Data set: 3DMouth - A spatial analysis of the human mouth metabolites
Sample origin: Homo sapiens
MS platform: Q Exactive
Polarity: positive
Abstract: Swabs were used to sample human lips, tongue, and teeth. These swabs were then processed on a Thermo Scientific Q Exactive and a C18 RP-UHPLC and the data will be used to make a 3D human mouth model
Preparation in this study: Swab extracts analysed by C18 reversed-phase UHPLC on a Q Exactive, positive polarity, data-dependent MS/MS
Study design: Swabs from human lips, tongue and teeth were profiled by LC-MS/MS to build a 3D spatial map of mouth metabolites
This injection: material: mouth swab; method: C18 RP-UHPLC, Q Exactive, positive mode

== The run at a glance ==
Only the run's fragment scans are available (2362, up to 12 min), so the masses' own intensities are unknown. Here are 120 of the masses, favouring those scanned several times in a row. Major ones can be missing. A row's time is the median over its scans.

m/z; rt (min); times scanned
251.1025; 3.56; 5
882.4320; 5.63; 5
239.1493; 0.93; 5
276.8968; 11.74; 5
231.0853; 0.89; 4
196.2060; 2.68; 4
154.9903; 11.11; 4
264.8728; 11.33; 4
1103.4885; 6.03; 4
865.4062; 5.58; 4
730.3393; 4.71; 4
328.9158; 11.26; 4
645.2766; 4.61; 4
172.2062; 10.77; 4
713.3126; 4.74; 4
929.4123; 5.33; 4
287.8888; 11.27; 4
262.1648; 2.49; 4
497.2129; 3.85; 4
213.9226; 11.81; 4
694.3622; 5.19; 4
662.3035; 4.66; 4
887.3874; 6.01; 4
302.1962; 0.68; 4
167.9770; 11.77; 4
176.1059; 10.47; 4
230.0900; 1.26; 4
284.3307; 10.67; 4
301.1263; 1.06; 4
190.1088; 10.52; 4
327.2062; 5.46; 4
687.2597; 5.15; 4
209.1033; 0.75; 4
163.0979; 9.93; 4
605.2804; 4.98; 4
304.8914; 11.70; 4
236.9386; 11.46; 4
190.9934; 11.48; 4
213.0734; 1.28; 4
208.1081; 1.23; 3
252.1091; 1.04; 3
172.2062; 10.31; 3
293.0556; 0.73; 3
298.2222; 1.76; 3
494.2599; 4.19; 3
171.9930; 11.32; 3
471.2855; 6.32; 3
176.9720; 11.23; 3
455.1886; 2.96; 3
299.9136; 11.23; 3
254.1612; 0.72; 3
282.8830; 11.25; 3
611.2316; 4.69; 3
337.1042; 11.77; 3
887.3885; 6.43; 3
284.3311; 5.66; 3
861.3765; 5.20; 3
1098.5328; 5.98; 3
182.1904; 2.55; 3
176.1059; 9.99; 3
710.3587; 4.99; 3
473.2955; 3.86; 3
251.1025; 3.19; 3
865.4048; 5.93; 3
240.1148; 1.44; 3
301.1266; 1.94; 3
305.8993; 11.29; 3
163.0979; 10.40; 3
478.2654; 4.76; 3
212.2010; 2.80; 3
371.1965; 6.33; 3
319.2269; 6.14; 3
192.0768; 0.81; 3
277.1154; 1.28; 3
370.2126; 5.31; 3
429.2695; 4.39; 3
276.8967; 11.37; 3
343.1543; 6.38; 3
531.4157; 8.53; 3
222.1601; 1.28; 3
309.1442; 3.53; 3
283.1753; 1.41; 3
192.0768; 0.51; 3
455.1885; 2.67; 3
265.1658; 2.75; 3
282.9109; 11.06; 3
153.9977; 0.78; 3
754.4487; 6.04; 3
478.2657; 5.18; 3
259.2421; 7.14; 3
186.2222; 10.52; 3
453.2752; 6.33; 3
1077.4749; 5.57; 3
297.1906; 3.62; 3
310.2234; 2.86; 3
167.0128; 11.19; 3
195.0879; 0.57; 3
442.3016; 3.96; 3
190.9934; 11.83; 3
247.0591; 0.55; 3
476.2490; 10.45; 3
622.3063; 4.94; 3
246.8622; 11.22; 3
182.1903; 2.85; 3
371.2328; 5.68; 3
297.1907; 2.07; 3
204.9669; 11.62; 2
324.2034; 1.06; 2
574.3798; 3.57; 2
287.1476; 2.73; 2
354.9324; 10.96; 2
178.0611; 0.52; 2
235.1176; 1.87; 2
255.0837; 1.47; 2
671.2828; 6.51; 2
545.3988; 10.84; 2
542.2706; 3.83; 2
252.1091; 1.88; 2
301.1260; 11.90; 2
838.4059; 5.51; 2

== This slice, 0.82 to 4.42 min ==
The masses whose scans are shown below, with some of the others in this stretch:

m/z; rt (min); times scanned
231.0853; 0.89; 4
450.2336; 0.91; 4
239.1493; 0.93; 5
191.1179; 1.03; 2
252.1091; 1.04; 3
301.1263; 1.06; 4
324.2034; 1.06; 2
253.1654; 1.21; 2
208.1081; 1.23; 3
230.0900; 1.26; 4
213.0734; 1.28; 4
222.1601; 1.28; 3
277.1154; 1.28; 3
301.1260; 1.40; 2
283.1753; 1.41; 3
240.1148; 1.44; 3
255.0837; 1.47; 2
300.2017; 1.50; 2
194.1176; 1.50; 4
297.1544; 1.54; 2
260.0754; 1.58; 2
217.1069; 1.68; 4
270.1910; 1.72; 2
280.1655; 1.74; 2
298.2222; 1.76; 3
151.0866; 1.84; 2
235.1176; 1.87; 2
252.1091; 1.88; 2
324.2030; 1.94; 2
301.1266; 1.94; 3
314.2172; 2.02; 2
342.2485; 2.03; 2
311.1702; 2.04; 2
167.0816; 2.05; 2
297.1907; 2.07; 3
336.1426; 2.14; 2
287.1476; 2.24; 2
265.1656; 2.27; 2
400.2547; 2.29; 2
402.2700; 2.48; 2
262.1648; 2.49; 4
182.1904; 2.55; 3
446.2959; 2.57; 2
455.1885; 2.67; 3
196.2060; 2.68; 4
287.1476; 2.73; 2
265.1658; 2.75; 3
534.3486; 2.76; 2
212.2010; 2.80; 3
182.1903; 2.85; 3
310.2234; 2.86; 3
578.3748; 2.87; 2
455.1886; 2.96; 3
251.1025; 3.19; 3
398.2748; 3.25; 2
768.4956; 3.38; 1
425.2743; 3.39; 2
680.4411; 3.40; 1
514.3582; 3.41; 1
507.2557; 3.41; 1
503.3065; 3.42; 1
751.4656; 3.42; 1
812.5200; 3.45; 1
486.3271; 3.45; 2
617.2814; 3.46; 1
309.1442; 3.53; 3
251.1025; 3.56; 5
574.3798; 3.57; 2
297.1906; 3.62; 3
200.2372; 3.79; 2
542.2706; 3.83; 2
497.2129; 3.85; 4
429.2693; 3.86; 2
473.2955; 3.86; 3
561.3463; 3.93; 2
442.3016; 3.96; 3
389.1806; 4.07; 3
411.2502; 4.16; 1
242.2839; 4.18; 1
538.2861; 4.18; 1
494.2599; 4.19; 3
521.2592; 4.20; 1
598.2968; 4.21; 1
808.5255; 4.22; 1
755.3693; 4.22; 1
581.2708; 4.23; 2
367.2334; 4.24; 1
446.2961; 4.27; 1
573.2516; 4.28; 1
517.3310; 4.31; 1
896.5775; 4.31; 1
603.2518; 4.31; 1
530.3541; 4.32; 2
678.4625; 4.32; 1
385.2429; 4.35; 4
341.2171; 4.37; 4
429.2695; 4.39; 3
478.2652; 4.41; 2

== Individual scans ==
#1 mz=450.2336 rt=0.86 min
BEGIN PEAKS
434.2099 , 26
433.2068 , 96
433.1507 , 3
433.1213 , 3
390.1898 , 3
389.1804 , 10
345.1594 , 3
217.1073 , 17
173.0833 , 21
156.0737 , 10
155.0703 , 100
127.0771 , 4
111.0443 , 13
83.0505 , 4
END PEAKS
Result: Ion formula C20H36NO10+; adduct and structure open. Class: Carboxylic acids and derivatives.
Peak formulas, by exact mass:
- 83.0505 C5H7O+
- 111.0443 C6H7O2+
- 217.1073 C10H17O5+
- 389.1804 C18H29O9+ (loss of C2H7NO)
- 433.2068 C20H33O10+ (loss of NH3)

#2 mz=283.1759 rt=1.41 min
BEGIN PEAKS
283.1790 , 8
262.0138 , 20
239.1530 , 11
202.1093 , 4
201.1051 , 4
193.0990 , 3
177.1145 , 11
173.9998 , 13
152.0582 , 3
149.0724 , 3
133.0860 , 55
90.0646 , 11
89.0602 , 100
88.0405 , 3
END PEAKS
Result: Hexaethylene glycol, OCCOCCOCCOCCOCCOCCO; C12H26O7, [M+H]+. No standard was run. Class: Organooxygen compounds.
Candidates for C12H26O7 [M+H]+, with the chance of each:
- Hexaethylene glycol, OCCOCCOCCOCCOCCOCCO, p=0.92
- something else, p=0.08
Peak formulas, by exact mass:
- 89.0602 C4H9O2+
- 177.1145 C8H17O4+
- 283.1790 C12H27O7+ (precursor)

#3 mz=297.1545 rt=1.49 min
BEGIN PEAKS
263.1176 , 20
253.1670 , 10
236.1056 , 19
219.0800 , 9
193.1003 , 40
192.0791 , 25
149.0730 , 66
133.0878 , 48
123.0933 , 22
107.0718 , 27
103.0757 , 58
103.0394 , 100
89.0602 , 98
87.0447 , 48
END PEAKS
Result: C12H25O8+; most likely C12H24O8 as [M+H]+. No structure assigned.
Peak formulas, by exact mass:
- 87.0447 C4H7O2+
- 89.0602 C4H9O2+
- 103.0394 C4H7O3+
- 103.0757 C5H11O2+
- 107.0718 C4H11O3+
- 253.1670 C11H25O6+ (loss of CO2)

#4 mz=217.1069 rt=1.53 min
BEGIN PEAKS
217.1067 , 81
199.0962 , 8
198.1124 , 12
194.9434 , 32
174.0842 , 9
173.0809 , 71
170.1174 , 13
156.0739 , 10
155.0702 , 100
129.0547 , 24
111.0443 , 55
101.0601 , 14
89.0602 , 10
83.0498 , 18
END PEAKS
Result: Ion formula C10H17O5+; adduct and structure open.
Peak formulas, by exact mass:
- 83.0498 C5H7O+
- 89.0602 C4H9O2+
- 101.0601 C5H9O2+
- 111.0443 C6H7O2+
- 129.0547 C6H9O3+ (loss of C4H8O2)
- 173.0809 C8H13O4+ (loss of C2H4O)
- 199.0962 C10H15O4+ (loss of H2O)
- 217.1067 C10H17O5+ (precursor)

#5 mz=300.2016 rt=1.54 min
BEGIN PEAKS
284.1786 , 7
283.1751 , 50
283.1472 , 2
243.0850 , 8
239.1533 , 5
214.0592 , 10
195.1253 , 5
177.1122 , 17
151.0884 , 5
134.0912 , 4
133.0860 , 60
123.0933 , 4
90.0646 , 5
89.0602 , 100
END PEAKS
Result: Elutes with scan 2, and the two masses fit one molecule, C12H26O7, as [M+H]+ there and [M+NH4]+ here. Hexaethylene glycol, OCCOCCOCCOCCOCCOCCO; C12H26O7, [M+NH4]+. No standard was run.
Candidates for C12H26O7 [M+NH4]+, with the chance of each:
- Hexaethylene glycol, OCCOCCOCCOCCOCCOCCO, p=0.93
- something else, p=0.07
Peak formulas, by exact mass:
- 89.0602 C4H9O2+
- 283.1751 C12H27O7+ (loss of NH3)

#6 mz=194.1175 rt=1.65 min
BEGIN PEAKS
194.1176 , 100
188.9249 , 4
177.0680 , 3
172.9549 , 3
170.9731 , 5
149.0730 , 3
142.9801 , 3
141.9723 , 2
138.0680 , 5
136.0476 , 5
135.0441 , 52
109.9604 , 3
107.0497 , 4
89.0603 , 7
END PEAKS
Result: Ion formula C11H16NO2+; adduct and structure open.
Peak formulas, by exact mass:
- 107.0497 C7H7O+ (loss of C4H9NO)
- 135.0441 C8H7O2+ (loss of C3H9N)
- 194.1176 C11H16NO2+ (precursor)

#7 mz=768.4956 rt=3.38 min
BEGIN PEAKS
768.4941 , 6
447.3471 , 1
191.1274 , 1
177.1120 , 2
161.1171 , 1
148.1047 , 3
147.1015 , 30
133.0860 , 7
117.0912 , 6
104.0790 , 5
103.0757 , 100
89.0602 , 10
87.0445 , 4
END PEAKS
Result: [M+NH4]+ of C34H70O17; best candidate, uncertain: COCCOCCOCCOCCOCCOCCOCCOCCOCCOCCOCCOCCOCCOCCOCCOCCOC. Class: Organooxygen compounds.
Candidates for C34H70O17 [M+NH4]+, with the chance of each:
- COCCOCCOCCOCCOCCOCCOCCOCCOCCOCCOCCOCCOCCOCCOCCOCCOC, p=0.64
- something else, p=0.36
Peak formulas, by exact mass:
- 89.0602 C4H9O2+
- 103.0757 C5H11O2+
- 117.0912 C6H13O2+
- 147.1015 C7H15O3+
- 768.4941 C34H74NO17+ (precursor)

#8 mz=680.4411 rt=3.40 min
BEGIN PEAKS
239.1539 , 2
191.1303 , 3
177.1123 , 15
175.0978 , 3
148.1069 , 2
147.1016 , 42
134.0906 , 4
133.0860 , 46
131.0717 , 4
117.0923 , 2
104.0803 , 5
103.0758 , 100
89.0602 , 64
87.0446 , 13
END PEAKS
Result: [M+NH4]+ of C30H62O15; best candidate, uncertain: COCCOCCOCCOCCOCCOCCOCCOCCOCCOCCOCCOCCOCCOCCOC.
Candidates for C30H62O15 [M+NH4]+, with the chance of each:
- COCCOCCOCCOCCOCCOCCOCCOCCOCCOCCOCCOCCOCCOCCOC, p=0.59
- something else, p=0.41
Peak formulas, by exact mass:
- 87.0446 C4H7O2+
- 89.0602 C4H9O2+
- 103.0758 C5H11O2+
- 131.0717 C6H11O3+
- 147.1016 C7H15O3+
- 177.1123 C8H17O4+

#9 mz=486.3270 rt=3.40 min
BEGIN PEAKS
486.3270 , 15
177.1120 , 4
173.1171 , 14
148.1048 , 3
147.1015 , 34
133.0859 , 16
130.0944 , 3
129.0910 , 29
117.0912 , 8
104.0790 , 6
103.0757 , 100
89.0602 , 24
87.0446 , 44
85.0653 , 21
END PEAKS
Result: [M+NH4]+ of C22H44O10; best candidate, uncertain: C=CCOCCOCCOCCOCCOCCOCCOCCOCCOCCOC. Class: Organooxygen compounds.
Candidates for C22H44O10 [M+NH4]+, with the chance of each:
- C=CCOCCOCCOCCOCCOCCOCCOCCOCCOCCOC, p=0.61
- something else, p=0.39
Peak formulas, by exact mass:
- 85.0653 C5H9O+
- 87.0446 C4H7O2+
- 89.0602 C4H9O2+
- 103.0757 C5H11O2+
- 117.0912 C6H13O2+
- 129.0910 C7H13O2+
- 147.1015 C7H15O3+
- 173.1171 C9H17O3+
- 177.1120 C8H17O4+
- 486.3270 C22H48NO10+ (precursor)

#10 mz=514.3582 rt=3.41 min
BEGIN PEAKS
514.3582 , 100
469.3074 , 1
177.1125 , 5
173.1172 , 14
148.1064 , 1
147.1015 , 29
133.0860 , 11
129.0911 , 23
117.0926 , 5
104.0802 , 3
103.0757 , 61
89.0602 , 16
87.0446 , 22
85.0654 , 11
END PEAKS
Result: Fragments with one fitting formula: 117.0926 C6H13O2+, 89.0602 C4H9O2+, 87.0446 C4H7O2+. Possible markers: 89.0602 (polyethylene glycol unit). No confident formula. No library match.

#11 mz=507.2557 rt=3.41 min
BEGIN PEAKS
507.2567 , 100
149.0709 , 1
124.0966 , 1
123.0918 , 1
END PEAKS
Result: Elutes with scan 9, and the two masses fit one molecule, C22H44O10, as [M+NH4]+ there and [M+K]+ here. That would make the ion C22H44KO10+.

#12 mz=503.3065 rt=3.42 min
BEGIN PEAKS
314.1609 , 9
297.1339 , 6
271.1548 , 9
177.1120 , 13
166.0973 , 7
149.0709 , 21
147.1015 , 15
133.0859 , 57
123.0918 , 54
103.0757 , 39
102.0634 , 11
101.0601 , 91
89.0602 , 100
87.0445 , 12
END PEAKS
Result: [M+H]+ of C22H46O12, probably undecaethylene glycol, OCCOCCOCCOCCOCCOCCOCCOCCOCCOCCOCCO. Class: Organooxygen compounds.
Candidates for C22H46O12 [M+H]+, with the chance of each:
- undecaethylene glycol, OCCOCCOCCOCCOCCOCCOCCOCCOCCOCCOCCO, p=0.85
- something else, p=0.15
Peak formulas, by exact mass:
- 87.0445 C4H7O2+
- 89.0602 C4H9O2+
- 101.0601 C5H9O2+
- 103.0757 C5H11O2+
- 147.1015 C7H15O3+
- 177.1120 C8H17O4+
- 271.1548 C14H23O5+

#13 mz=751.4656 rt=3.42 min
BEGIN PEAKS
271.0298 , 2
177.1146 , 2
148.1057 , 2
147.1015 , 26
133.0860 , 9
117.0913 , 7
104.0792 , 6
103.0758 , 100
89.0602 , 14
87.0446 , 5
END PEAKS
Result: Appears at about the same time as scan 7, and together they fit one molecule, C34H70O17, as [M+NH4]+ there and [M+H]+ here. So this ion is probably C34H71O17+.
Candidates for C34H70O17 [M+H]+, with the chance of each:
- COCCOCCOCCOCCOCCOCCOCCOCCOCCOCCOCCOCCOCCOCCOCCOCCOC, p=0.46
- something else, p=0.54
Peak formulas, by exact mass:
- 87.0446 C4H7O2+
- 89.0602 C4H9O2+
- 103.0758 C5H11O2+
- 117.0913 C6H13O2+
- 147.1015 C7H15O3+

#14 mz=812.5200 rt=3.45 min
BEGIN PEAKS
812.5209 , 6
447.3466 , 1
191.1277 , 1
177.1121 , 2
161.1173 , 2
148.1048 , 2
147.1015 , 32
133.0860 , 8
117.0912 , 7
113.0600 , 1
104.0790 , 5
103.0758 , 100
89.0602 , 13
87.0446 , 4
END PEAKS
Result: [M+NH4]+ of C36H74O18; best candidate, uncertain: COCCOCCOCCOCCOCCOCCOCCOCCOCCOCCOCCOCCOCCOCCOCCOCCOCCOC.
Candidates for C36H74O18 [M+NH4]+, with the chance of each:
- COCCOCCOCCOCCOCCOCCOCCOCCOCCOCCOCCOCCOCCOCCOCCOCCOCCOC, p=0.58
- COCCOCCOCCOCCOCCOCC(COCCOCCOCCOCCOCCOC)OCCOCCOCCOCCOCCOC, p=0.05
- something else, p=0.37
Peak formulas, by exact mass:
- 87.0446 C4H7O2+
- 89.0602 C4H9O2+
- 103.0758 C5H11O2+
- 117.0912 C6H13O2+
- 147.1015 C7H15O3+
- 812.5209 C36H78NO18+ (precursor)

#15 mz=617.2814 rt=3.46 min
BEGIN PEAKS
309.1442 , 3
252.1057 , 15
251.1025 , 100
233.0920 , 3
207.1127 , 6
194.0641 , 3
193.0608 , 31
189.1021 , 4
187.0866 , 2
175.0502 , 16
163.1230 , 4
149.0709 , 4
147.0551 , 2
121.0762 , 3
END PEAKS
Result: Tentative composition C30H41N4O10+. Class: Benzene and substituted derivatives.
Peak formulas, by exact mass:
- 149.0709 C8H9N2O+
- 175.0502 C9H7N2O2+
- 193.0608 C9H9N2O3+
- 207.1127 C11H15N2O2+
- 251.1025 C12H15N2O4+

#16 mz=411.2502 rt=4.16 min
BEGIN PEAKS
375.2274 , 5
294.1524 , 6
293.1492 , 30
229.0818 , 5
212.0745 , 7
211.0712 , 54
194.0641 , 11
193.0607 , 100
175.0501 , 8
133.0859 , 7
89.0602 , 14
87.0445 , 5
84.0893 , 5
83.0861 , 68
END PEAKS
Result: Ranked ion formulas (unconfirmed): C21H35N2O6+, score 0.66. Top candidate: [M+H]+ of C21H34N2O6. Assuming C21H35N2O6+: fragments: 375.2274 C21H31N2O4+, 293.1492 C15H21N2O4+, 229.0818 C9H13N2O5+, 211.0712 C9H11N2O4+, 193.0607 C9H9N2O3+, 175.0501 C9H7N2O2+, 87.0445 C4H7O2+, 83.0861 C6H11+. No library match.

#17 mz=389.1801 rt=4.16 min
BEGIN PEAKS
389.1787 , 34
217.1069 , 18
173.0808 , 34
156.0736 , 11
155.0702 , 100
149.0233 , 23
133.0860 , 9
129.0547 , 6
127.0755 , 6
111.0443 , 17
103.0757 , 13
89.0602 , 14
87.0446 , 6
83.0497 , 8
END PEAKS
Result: Tentative composition C18H29O9+. May be an in-source fragment.
Peak formulas, by exact mass:
- 83.0497 C5H7O+
- 87.0446 C4H7O2+
- 89.0602 C4H9O2+
- 103.0757 C5H11O2+
- 111.0443 C6H7O2+
- 127.0755 C7H11O2+
- 129.0547 C6H9O3+
- 149.0233 C8H5O3+
- 173.0808 C8H13O4+
- 217.1069 C10H17O5+
- 389.1787 C18H29O9+ (precursor)

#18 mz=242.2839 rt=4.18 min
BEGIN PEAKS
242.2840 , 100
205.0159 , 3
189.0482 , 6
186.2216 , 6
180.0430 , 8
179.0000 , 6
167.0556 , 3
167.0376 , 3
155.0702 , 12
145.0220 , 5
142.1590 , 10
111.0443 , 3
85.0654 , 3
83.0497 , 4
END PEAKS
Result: Ion formula C16H36N+; adduct and structure open.

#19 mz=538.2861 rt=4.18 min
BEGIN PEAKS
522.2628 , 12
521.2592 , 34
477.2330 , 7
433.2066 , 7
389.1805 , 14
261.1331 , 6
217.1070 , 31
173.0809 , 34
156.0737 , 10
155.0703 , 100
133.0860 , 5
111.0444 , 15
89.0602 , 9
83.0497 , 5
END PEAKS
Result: C24H44NO12+; most likely C24H40O12 as [M+NH4]+. No structure assigned. Class: Carboxylic acids and derivatives.
Peak formulas, by exact mass:
- 83.0497 C5H7O+
- 89.0602 C4H9O2+
- 111.0444 C6H7O2+
- 173.0809 C8H13O4+
- 217.1070 C10H17O5+
- 261.1331 C12H21O6+
- 389.1805 C18H29O9+
- 433.2066 C20H33O10+
- 477.2330 C22H37O11+ (loss of C2H7NO)
- 521.2592 C24H41O12+ (loss of NH3)

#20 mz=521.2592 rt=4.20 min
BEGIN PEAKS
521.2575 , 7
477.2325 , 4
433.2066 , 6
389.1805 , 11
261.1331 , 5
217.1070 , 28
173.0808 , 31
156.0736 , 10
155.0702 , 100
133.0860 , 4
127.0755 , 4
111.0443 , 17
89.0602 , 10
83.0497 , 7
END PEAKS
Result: Comes out with scan 19, and the two masses fit one molecule, C24H40O12, as [M+NH4]+ there and [M+H]+ here. So this ion is probably C24H41O12+.
Peak formulas, by exact mass:
- 83.0497 C5H7O+
- 89.0602 C4H9O2+
- 111.0443 C6H7O2+
- 127.0755 C7H11O2+
- 173.0808 C8H13O4+
- 217.1070 C10H17O5+
- 261.1331 C12H21O6+
- 389.1805 C18H29O9+
- 433.2066 C20H33O10+ (loss of C4H8O2)
- 477.2325 C22H37O11+ (loss of C2H4O)
- 521.2575 C24H41O12+ (precursor)

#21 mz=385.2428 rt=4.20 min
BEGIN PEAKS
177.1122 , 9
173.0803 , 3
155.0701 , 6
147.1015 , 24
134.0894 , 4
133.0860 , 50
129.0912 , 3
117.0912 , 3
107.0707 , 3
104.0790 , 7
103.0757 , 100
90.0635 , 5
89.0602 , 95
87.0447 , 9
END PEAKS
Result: [M+H]+ of C17H36O9; best candidate, uncertain: COCCOCCOCCOCCOCCOCCOCCOCCO. Class: Organooxygen compounds.
Candidates for C17H36O9 [M+H]+, with the chance of each:
- COCCOCCOCCOCCOCCOCCOCCOCCO, p=0.53
- something else, p=0.47
Peak formulas, by exact mass:
- 87.0447 C4H7O2+
- 89.0602 C4H9O2+
- 103.0757 C5H11O2+
- 147.1015 C7H15O3+
- 177.1122 C8H17O4+

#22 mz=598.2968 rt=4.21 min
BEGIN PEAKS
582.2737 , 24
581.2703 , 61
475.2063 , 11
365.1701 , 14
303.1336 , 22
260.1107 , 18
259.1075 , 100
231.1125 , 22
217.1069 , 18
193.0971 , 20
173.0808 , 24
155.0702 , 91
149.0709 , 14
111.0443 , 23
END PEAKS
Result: Tentative composition C28H44N3O11+.
Peak formulas, by exact mass:
- 111.0443 C6H7O2+
- 149.0709 C8H9N2O+
- 173.0808 C8H13O4+
- 193.0971 C10H13N2O2+
- 217.1069 C10H17O5+
- 231.1125 C13H15N2O2+
- 259.1075 C14H15N2O3+
- 303.1336 C16H19N2O4+
- 365.1701 C18H25N2O6+
- 581.2703 C28H41N2O11+ (loss of NH3)

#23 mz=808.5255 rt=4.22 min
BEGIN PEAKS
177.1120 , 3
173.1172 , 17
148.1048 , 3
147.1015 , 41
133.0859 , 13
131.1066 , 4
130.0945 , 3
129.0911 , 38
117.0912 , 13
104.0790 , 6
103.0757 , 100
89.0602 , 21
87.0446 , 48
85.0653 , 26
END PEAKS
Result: Fragments with one fitting formula: 89.0602 C4H9O2+, 87.0446 C4H7O2+. Possible markers: 89.0602 (polyethylene glycol unit). No confident formula. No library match.

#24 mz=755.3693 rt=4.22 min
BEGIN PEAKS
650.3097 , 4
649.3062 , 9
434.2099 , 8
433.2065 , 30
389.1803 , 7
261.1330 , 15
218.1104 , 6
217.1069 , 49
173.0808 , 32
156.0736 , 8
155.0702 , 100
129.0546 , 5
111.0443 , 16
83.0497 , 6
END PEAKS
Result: C34H59O18+; most likely C34H58O18 as [M+H]+. No structure assigned.
Peak formulas, by exact mass:
- 83.0497 C5H7O+
- 111.0443 C6H7O2+
- 129.0546 C6H9O3+
- 173.0808 C8H13O4+
- 217.1069 C10H17O5+
- 261.1330 C12H21O6+
- 389.1803 C18H29O9+
- 433.2065 C20H33O10+
- 649.3062 C30H49O15+

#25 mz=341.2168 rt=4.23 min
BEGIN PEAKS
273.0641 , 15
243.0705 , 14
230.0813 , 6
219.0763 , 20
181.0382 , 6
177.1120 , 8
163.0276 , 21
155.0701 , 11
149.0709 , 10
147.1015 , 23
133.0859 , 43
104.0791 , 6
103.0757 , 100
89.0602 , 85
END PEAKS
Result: [M+H]+ of C15H32O8; a weak lead is COCCOCCOCCOCCOCCOCCOCCO or something close to it. Class: Organooxygen compounds.
Candidates for C15H32O8 [M+H]+, with the chance of each:
- COCCOCCOCCOCCOCCOCCOCCO, p=0.47
- something else, p=0.53
Peak formulas, by exact mass:
- 89.0602 C4H9O2+
- 103.0757 C5H11O2+
- 147.1015 C7H15O3+
- 177.1120 C8H17O4+

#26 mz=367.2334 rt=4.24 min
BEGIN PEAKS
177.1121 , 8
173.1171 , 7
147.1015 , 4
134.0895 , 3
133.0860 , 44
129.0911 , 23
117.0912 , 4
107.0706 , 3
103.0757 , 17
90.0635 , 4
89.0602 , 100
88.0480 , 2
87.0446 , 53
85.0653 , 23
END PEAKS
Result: C17H35O8+; most likely C17H34O8 as [M+H]+. No structure assigned. Class: Organooxygen compounds.
Candidates for C17H34O8 [M+H]+, with the chance of each:
- C=CCOCCOCCOCCOCCOCCOCCOCCO, p=0.20
- C=C(C)OCCOCCOCCOCCOCCOCCOCCO, p=0.10
- something else, p=0.70
Peak formulas, by exact mass:
- 85.0653 C5H9O+
- 87.0446 C4H7O2+
- 89.0602 C4H9O2+
- 103.0757 C5H11O2+
- 117.0912 C6H13O2+
- 129.0911 C7H13O2+
- 147.1015 C7H15O3+
- 173.1171 C9H17O3+
- 177.1121 C8H17O4+

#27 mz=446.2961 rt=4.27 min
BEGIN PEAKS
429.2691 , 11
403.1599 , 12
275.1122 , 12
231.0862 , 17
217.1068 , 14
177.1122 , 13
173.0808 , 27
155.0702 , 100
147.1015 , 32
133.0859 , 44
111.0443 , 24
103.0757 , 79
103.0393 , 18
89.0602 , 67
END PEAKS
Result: Tentative composition C19H44NO10+.
Peak formulas, by exact mass:
- 89.0602 C4H9O2+
- 103.0393 C4H7O3+
- 103.0757 C5H11O2+
- 111.0443 C6H7O2+
- 147.1015 C7H15O3+
- 173.0808 C8H13O4+
- 177.1122 C8H17O4+
- 217.1068 C10H17O5+
- 231.0862 C10H15O6+
- 429.2691 C19H41O10+ (loss of NH3)

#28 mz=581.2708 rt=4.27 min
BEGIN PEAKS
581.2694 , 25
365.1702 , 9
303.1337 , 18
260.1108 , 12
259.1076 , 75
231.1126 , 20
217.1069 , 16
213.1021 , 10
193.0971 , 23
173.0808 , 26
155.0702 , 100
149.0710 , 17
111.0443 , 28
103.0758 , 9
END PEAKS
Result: Ranked ion formulas (unconfirmed): C28H41N2O11+, score 0.26. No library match.

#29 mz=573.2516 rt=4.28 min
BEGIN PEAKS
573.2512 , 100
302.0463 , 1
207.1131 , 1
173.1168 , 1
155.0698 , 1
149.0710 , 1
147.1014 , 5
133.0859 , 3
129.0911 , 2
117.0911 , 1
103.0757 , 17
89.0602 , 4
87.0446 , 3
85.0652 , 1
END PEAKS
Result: C25H42NaO13+; most likely C25H42O13 as [M+Na]+. No structure assigned. Another ion of the same compound would help confirm this.
Peak formulas, by exact mass:
- 85.0652 C5H9O+
- 87.0446 C4H7O2+
- 89.0602 C4H9O2+
- 103.0757 C5H11O2+
- 117.0911 C6H13O2+
- 129.0911 C7H13O2+
- 147.1014 C7H15O3+
- 173.1168 C9H17O3+
- 573.2512 C25H42NaO13+ (precursor)

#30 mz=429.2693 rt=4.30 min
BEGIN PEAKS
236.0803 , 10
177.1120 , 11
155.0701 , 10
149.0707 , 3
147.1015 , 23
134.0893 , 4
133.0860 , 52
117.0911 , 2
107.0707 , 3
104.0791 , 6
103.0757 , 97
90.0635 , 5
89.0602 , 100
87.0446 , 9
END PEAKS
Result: [M+H]+ of C19H40O10, probably nonaethylene glycol monomethyl ether, COCCOCCOCCOCCOCCOCCOCCOCCOCCO.
Candidates for C19H40O10 [M+H]+, with the chance of each:
- nonaethylene glycol monomethyl ether, COCCOCCOCCOCCOCCOCCOCCOCCOCCO, p=0.76
- something else, p=0.24
Peak formulas, by exact mass:
- 87.0446 C4H7O2+
- 89.0602 C4H9O2+
- 103.0757 C5H11O2+
- 147.1015 C7H15O3+
- 177.1120 C8H17O4+

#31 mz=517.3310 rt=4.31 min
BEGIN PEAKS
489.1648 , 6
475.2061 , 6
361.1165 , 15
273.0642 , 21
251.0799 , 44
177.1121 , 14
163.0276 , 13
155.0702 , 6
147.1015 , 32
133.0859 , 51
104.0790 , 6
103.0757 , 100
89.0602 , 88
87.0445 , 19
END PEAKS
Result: Fragments with one fitting formula: 89.0602 C4H9O2+, 87.0445 C4H7O2+. Possible markers: 89.0602 (polyethylene glycol unit). Ranked ion formulas (unconfirmed): C26H49N2O6S+, score 0.19. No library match.

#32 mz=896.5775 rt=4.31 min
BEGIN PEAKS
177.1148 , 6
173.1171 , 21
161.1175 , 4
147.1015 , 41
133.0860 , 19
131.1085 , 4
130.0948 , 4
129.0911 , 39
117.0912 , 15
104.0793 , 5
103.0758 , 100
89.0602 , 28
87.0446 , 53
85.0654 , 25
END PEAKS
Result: Fragments with one fitting formula: 89.0602 C4H9O2+, 87.0446 C4H7O2+. Possible markers: 89.0602 (polyethylene glycol unit). No confident formula. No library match.

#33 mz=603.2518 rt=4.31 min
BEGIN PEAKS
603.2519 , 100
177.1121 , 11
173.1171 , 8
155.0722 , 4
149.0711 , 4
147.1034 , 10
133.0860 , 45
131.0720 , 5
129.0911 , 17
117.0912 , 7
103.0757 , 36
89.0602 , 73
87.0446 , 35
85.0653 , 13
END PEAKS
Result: Fragments with one fitting formula: 89.0602 C4H9O2+, 87.0446 C4H7O2+. Possible markers: 89.0602 (polyethylene glycol unit). No confident formula. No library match.

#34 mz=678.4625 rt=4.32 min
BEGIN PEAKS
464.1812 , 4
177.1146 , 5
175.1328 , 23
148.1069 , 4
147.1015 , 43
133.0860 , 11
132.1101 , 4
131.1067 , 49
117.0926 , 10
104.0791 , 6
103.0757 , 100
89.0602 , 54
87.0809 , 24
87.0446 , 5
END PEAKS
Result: Tentative composition C31H68NO14+.
Peak formulas, by exact mass:
- 87.0446 C4H7O2+
- 87.0809 C5H11O+
- 89.0602 C4H9O2+
- 103.0757 C5H11O2+
- 117.0926 C6H13O2+
- 131.1067 C7H15O2+
- 147.1015 C7H15O3+
- 175.1328 C9H19O3+

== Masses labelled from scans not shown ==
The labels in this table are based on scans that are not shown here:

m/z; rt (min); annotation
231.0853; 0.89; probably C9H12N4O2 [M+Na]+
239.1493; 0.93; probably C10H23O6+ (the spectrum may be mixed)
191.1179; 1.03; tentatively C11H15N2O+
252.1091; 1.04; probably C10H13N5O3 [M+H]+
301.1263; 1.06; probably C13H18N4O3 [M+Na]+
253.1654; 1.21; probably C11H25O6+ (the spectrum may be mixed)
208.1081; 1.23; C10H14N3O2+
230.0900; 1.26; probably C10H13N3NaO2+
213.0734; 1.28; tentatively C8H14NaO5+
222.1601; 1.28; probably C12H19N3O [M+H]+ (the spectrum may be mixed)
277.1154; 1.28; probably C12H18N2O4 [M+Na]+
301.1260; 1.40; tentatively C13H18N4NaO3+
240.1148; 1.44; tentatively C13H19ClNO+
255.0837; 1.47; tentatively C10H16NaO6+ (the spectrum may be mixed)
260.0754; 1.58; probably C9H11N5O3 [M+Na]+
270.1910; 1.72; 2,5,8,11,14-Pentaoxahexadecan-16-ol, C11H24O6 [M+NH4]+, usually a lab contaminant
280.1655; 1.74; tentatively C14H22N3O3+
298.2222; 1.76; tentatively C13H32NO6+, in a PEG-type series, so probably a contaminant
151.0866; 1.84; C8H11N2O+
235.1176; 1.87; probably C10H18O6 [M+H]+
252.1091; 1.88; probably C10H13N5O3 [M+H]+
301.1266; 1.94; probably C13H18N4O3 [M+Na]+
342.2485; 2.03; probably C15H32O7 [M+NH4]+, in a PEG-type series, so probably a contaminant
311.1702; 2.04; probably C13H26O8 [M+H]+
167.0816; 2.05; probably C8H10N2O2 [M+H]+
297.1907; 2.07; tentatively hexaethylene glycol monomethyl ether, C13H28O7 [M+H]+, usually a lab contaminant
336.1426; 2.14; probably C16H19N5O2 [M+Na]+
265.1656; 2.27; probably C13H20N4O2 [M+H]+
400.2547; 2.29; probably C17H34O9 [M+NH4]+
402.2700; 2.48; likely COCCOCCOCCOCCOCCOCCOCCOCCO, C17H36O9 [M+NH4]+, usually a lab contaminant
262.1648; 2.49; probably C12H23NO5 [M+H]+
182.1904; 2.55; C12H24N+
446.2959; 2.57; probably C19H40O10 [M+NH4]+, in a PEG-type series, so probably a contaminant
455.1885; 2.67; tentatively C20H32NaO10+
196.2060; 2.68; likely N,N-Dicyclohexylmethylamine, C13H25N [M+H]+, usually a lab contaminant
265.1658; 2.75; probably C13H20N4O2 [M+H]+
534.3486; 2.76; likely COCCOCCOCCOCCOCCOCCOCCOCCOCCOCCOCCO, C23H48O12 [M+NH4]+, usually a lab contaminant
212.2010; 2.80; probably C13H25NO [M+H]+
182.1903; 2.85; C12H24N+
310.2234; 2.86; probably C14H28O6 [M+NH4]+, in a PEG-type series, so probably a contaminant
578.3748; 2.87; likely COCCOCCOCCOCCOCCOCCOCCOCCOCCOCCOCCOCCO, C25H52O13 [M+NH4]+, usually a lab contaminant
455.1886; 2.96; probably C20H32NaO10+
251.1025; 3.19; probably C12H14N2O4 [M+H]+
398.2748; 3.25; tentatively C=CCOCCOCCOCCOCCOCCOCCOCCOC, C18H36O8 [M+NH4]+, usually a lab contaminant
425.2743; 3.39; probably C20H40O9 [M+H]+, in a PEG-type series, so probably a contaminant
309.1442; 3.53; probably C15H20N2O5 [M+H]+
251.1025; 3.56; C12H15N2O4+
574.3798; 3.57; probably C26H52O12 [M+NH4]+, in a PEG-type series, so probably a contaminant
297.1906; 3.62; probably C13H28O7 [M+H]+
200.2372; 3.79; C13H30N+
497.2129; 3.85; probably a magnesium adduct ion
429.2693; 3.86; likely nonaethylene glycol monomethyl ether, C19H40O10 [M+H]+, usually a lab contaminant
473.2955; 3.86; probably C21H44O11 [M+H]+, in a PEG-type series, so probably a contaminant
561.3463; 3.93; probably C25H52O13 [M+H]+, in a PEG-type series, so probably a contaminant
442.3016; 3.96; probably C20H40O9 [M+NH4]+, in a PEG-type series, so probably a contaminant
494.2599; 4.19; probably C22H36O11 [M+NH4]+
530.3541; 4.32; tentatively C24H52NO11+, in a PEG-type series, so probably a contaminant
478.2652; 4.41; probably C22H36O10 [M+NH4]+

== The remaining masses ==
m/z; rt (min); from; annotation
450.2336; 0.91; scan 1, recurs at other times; C20H36NO10+ (perhaps background, or a peak's tail)
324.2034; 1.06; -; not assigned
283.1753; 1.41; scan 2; Hexaethylene glycol, C12H26O7 [M+H]+, usually a lab contaminant
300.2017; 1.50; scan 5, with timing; probably [M+NH4]+ of the molecule that gives 283.1753 (Hexaethylene glycol), usually a lab contaminant
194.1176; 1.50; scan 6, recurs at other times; C11H16NO2+ (perhaps background, or a peak's tail)
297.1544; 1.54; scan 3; probably C12H24O8 [M+H]+
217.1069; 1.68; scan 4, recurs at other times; C10H17O5+ (perhaps background, or a peak's tail)
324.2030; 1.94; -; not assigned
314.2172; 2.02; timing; probably [M+NH4]+ of the molecule that gives 297.1907 (tentatively hexaethylene glycol monomethyl ether), usually a lab contaminant
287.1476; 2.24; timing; probably [M+Na]+ of the molecule that gives 265.1656 (C13H20N4O2)
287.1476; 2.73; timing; probably [M+Na]+ of the molecule that gives 265.1658 (C13H20N4O2)
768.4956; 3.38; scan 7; tentatively COCCOCCOCCOCCOCCOCCOCCOCCOCCOCCOCCOCCOCCOCCOCCOCCOC, C34H70O17 [M+NH4]+, usually a lab contaminant
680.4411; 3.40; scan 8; tentatively COCCOCCOCCOCCOCCOCCOCCOCCOCCOCCOCCOCCOCCOCCOC, C30H62O15 [M+NH4]+, usually a lab contaminant
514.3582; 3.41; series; probably an ethoxylated polymer, in a series with steps of C2H4O
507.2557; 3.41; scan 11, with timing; probably [M+K]+ of the molecule that gives 486.3271 (tentatively C=CCOCCOCCOCCOCCOCCOCCOCCOCCOCCOC), usually a lab contaminant
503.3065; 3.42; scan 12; likely undecaethylene glycol, C22H46O12 [M+H]+, usually a lab contaminant
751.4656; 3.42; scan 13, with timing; probably [M+H]+ of the molecule that gives 768.4956 (C34H70O17), usually a lab contaminant
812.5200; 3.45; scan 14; tentatively COCCOCCOCCOCCOCCOCCOCCOCCOCCOCCOCCOCCOCCOCCOCCOCCOCCOC, C36H74O18 [M+NH4]+, usually a lab contaminant
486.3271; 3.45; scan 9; tentatively C=CCOCCOCCOCCOCCOCCOCCOCCOCCOCCOC, C22H44O10 [M+NH4]+, usually a lab contaminant
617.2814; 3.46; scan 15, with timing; probably [2M+H]+ of the molecule that gives 309.1442 (C15H20N2O5)
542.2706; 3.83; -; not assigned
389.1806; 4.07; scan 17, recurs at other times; tentatively C18H29O9+ (perhaps background, or a peak's tail)
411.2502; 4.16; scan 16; not assigned
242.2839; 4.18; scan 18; probably C16H36N+
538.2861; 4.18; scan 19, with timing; probably [M+NH4]+ of the molecule that gives 521.2592 (C24H40O12)
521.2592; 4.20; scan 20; probably C24H40O12 [M+H]+
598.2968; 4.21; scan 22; tentatively C28H44N3O11+
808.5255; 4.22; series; probably an ethoxylated polymer, in a series with steps of C2H4O
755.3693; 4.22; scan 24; probably C34H58O18 [M+H]+
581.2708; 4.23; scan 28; not assigned
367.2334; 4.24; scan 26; probably C17H34O8 [M+H]+
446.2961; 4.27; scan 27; tentatively C19H44NO10+
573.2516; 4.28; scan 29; probably C25H42O13 [M+Na]+
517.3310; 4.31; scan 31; not assigned
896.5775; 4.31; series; probably an ethoxylated polymer, in a series with steps of C2H4O
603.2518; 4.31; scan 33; not assigned
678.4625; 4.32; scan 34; tentatively C31H68NO14+
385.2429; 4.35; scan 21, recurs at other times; tentatively COCCOCCOCCOCCOCCOCCOCCOCCO, C17H36O9 [M+H]+, usually a lab contaminant (perhaps background, or a peak's tail)
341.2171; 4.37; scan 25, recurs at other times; tentatively COCCOCCOCCOCCOCCOCCOCCO or an isomer, C15H32O8 [M+H]+, usually a lab contaminant (perhaps background, or a peak's tail)
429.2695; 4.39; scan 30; likely nonaethylene glycol monomethyl ether, C19H40O10 [M+H]+, usually a lab contaminant

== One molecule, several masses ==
- At 1.41 min, 2 masses probably come from one molecule, Hexaethylene glycol (C12H26O7), usually a lab contaminant: 283.1753 [M+H]+ and 300.2017 [M+NH4]+.
- At 2.07 min, 2 masses probably come from one molecule, tentatively hexaethylene glycol monomethyl ether (C13H28O7), usually a lab contaminant: 297.1907 [M+H]+ and 314.2172 [M+NH4]+.
- At 2.27 min, 2 masses probably come from one molecule, C13H20N4O2: 265.1656 [M+H]+ and 287.1476 [M+Na]+.
- At 2.75 min, 2 masses probably come from one molecule, C13H20N4O2: 265.1658 [M+H]+ and 287.1476 [M+Na]+.
- At 3.38 min, 2 masses probably come from one molecule, tentatively COCCOCCOCCOCCOCCOCCOCCOCCOCCOCCOCCOCCOCCOCCOCCOCCOC (C34H70O17), usually a lab contaminant: 768.4956 [M+NH4]+ and 751.4656 [M+H]+.
- At 3.45 min, 2 masses probably come from one molecule, tentatively C=CCOCCOCCOCCOCCOCCOCCOCCOCCOCCOC (C22H44O10), usually a lab contaminant: 486.3271 [M+NH4]+ and 507.2557 [M+K]+.
- At 3.53 min, 2 masses probably come from one molecule, C15H20N2O5: 309.1442 [M+H]+ and 617.2814 [2M+H]+.
- At 4.20 min, 2 masses probably come from one molecule, C24H40O12: 521.2592 [M+H]+ and 538.2861 [M+NH4]+.